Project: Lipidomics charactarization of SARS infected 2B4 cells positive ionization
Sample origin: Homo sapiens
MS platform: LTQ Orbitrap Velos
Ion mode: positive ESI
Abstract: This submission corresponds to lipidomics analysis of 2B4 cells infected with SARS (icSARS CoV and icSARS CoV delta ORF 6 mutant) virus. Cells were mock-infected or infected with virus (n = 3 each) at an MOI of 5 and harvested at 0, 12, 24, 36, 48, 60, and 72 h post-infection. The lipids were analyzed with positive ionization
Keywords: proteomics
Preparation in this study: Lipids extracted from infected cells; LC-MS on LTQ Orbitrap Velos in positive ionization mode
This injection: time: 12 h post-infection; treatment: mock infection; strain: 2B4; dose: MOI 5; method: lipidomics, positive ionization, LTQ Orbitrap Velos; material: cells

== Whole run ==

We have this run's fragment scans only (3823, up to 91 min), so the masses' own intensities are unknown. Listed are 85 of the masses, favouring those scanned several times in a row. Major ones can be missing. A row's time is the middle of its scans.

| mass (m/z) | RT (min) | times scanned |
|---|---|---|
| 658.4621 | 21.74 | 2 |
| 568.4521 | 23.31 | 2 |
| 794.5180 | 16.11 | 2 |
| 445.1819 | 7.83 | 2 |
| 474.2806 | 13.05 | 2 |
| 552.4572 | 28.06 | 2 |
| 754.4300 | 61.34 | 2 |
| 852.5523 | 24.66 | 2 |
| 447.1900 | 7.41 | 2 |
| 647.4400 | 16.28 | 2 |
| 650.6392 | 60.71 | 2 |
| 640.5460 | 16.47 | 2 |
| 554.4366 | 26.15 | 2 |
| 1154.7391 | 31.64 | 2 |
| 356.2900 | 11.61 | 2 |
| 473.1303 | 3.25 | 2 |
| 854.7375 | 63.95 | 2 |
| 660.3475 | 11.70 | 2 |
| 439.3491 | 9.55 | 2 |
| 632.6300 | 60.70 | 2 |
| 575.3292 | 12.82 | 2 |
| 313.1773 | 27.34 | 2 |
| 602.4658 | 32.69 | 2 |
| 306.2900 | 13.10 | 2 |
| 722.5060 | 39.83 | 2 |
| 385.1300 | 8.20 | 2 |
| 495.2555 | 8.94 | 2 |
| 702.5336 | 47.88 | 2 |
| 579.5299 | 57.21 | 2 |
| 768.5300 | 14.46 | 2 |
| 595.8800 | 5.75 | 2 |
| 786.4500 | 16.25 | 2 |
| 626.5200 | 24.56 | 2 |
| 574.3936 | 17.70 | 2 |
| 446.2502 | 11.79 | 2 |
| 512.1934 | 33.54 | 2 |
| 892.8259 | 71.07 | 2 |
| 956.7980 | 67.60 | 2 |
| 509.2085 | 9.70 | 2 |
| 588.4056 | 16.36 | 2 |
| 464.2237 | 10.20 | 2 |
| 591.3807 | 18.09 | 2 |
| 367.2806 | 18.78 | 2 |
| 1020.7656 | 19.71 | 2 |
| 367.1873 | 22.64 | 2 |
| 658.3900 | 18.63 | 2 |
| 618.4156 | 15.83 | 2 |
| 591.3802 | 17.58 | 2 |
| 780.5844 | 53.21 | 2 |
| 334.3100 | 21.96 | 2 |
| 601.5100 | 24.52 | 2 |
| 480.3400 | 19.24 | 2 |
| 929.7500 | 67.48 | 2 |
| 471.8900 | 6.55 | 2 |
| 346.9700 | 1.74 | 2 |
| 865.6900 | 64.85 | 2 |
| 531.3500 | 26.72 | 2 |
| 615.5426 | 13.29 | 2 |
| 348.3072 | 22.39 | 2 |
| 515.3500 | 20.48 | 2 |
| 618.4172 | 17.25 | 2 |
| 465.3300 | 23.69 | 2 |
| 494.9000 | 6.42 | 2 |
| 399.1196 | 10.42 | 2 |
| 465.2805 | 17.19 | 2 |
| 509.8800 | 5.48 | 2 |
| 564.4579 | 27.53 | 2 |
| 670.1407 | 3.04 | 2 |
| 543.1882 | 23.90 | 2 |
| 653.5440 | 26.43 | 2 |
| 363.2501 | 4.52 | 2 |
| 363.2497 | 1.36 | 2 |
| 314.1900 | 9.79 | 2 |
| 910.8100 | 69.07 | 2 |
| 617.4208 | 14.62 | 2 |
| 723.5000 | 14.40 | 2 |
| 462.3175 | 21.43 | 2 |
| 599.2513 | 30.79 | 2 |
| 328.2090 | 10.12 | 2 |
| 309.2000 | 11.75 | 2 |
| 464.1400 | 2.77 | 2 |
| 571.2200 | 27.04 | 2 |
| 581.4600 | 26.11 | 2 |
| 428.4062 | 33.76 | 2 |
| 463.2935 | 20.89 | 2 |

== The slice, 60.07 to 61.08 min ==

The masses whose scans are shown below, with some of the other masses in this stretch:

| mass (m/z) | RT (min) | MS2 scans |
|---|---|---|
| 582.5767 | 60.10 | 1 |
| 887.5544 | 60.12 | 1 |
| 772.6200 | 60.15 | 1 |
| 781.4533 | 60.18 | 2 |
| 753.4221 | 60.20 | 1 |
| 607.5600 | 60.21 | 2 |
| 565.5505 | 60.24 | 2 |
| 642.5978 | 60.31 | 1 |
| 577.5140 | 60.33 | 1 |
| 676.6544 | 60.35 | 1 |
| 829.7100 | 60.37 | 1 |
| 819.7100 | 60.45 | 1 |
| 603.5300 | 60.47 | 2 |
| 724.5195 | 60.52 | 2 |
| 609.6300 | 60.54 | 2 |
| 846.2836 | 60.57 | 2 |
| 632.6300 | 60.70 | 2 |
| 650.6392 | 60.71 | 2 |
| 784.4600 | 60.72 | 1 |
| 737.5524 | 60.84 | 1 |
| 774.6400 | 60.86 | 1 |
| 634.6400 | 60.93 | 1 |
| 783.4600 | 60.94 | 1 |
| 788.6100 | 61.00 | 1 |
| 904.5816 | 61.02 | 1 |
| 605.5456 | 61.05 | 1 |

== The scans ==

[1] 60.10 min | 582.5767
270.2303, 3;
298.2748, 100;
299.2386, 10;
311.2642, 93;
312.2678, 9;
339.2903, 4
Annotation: Tentative composition C37H76NO3+. This scan alone may not settle the call.

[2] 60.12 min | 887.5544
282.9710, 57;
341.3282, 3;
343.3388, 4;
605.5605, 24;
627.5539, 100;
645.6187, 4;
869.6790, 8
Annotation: Tentatively the lipid PI 38:4 (C47H83O13P, [M+H]+). This scan alone may not settle the call.
Peaks: m/z 627.5539 C38H75O6+

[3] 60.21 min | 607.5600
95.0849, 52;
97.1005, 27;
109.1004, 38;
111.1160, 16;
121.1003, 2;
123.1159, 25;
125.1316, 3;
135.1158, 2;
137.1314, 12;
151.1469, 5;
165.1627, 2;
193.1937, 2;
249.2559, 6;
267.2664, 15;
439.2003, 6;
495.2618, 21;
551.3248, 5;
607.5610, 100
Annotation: The ion is C39H75O4+. Likely class: Glycerolipids.
Peaks: m/z 607.5610 C39H75O4+ (precursor); m/z 267.2664 C18H35O+; m/z 249.2559 C18H33+; m/z 165.1627 C12H21+; m/z 151.1469 C11H19+; m/z 137.1314 C10H17+; m/z 135.1158 C10H15+; m/z 125.1316 C9H17+; m/z 123.1159 C9H15+; m/z 111.1160 C8H15+; m/z 109.1004 C8H13+; m/z 97.1005 C7H13+; m/z 95.0849 C7H11+

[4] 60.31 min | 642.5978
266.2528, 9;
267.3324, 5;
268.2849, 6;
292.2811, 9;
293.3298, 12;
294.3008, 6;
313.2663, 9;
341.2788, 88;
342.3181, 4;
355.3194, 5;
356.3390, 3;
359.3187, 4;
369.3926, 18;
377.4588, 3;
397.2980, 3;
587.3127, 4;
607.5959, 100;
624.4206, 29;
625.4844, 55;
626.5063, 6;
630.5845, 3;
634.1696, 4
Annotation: Tentative composition C39H80NO5+. Much of the strong signal is not assigned to this ion.

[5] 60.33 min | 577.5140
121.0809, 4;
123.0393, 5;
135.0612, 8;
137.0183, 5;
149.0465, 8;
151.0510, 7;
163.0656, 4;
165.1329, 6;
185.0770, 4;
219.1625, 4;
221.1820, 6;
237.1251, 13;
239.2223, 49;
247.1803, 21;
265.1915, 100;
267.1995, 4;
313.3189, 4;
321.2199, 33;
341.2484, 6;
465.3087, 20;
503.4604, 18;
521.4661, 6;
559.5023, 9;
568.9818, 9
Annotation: Tentative composition C37H69O4+. This scan alone may not settle the call.

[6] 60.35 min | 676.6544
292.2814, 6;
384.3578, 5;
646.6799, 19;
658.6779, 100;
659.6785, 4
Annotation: Likely inorganic or metal-containing ion.

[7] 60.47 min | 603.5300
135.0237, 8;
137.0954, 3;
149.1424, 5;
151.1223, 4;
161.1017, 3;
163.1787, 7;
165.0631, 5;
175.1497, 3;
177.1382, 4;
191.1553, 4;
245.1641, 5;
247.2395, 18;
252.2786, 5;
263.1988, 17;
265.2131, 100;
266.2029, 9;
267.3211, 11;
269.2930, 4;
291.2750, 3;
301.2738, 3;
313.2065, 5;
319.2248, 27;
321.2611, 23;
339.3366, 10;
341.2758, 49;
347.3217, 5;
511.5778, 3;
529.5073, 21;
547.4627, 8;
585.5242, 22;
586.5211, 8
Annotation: Tentative composition C39H71O4+.
Peaks: m/z 319.2248 C20H31O3+; m/z 265.2131 C17H29O2+; m/z 263.1988 C17H27O2+; m/z 247.2395 C18H31+

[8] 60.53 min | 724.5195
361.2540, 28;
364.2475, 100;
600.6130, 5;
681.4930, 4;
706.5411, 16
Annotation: The ion is C41H75NO7P+. This scan alone may not settle the call.

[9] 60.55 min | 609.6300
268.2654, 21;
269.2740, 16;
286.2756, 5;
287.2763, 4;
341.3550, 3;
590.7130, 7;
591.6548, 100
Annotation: Likely inorganic or metal-containing ion.

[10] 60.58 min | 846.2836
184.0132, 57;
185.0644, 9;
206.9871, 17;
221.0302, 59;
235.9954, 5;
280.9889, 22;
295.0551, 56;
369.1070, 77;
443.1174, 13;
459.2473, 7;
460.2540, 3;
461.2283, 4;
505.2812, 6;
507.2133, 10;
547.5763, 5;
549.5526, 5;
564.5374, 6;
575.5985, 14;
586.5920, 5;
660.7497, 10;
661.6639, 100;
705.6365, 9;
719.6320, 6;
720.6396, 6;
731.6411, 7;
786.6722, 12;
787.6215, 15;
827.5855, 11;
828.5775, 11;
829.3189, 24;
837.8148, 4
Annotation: Likely siloxane background ion. This scan alone may not settle the call.

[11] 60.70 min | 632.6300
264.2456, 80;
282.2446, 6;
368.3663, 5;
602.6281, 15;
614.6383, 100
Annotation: The ion is C42H82NO2+. This scan alone may not settle the call. Much of the strong signal is not assigned to this ion.

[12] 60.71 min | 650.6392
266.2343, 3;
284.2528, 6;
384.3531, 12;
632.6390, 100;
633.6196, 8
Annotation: Tentative composition C42H84NO3+.

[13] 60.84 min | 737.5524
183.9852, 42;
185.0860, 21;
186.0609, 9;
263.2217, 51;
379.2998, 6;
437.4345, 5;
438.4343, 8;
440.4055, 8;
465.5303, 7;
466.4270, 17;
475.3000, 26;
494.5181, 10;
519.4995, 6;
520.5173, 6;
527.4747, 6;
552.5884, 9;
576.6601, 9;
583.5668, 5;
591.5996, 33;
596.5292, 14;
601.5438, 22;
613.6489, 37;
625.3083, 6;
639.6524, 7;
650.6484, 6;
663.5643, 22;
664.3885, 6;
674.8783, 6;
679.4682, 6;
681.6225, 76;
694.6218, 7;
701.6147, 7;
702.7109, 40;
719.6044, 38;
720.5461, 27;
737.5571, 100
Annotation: Tentative composition C42H78N2O6P+. This scan alone may not settle the call. Much of the strong signal is not assigned to this ion.

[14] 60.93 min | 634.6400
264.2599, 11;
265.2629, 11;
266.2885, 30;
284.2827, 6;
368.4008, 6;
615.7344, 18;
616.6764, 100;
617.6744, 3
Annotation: Likely inorganic or metal-containing ion.

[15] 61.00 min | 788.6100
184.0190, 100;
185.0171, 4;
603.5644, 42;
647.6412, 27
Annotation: Tentative composition C44H87NO8P+. This scan alone may not settle the call. Much of the strong signal is not assigned to this ion.

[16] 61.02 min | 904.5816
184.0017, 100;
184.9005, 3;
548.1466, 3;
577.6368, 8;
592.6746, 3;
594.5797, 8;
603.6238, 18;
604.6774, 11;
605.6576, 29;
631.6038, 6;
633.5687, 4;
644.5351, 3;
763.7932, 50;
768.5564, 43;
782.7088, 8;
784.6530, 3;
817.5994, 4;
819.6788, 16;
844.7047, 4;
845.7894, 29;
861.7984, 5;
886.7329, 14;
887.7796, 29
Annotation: Tentative composition C45H88NNaO13P+. Another ion of the same compound would help confirm this.
Peaks: m/z 605.6576 C42H85O+; m/z 594.5797 C38H76NO3+

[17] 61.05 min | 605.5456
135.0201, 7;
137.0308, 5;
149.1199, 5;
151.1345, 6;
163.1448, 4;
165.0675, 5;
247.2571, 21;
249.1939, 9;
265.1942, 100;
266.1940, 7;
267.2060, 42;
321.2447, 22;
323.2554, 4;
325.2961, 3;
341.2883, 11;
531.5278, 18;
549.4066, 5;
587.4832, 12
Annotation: The ion is C39H73O4+. This scan alone may not settle the call.

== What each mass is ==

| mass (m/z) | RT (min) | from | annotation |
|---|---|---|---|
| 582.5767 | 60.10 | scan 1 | tentatively C37H76NO3+ |
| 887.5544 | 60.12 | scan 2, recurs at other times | tentatively PI 38:4, C47H83O13P [M+H]+ (perhaps background, or a peak's tail) |
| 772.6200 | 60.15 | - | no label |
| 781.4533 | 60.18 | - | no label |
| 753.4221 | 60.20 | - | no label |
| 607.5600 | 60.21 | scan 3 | C39H75O4+ |
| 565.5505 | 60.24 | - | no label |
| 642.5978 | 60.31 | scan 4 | tentatively C39H80NO5+ (the spectrum may be mixed) |
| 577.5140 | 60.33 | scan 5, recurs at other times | tentatively C37H69O4+ (perhaps background, or a peak's tail) |
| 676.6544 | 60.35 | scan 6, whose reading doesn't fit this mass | no label |
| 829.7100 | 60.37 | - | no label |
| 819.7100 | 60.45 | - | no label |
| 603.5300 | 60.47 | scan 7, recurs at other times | tentatively C39H71O4+ (perhaps background, or a peak's tail) |
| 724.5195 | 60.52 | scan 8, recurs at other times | probably C41H75NO7P+ (perhaps background, or a peak's tail) |
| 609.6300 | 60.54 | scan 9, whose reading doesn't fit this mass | no label |
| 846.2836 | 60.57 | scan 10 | probably a siloxane background ion |
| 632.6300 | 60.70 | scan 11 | probably C42H82NO2+ (the spectrum may be mixed) |
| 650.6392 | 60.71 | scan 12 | tentatively C42H84NO3+ |
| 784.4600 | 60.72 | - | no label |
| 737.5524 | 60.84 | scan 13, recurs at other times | tentatively C42H78N2O6P+ (the spectrum may be mixed) (perhaps background, or a peak's tail) |
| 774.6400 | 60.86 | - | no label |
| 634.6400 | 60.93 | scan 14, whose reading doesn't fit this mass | no label |
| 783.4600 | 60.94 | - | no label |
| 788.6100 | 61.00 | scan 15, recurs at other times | tentatively C44H87NO8P+ (the spectrum may be mixed) (perhaps background, or a peak's tail) |
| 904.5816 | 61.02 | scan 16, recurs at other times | tentatively C45H88NNaO13P+ (perhaps background, or a peak's tail) |
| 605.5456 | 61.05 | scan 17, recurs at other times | probably C39H73O4+ (perhaps background, or a peak's tail) |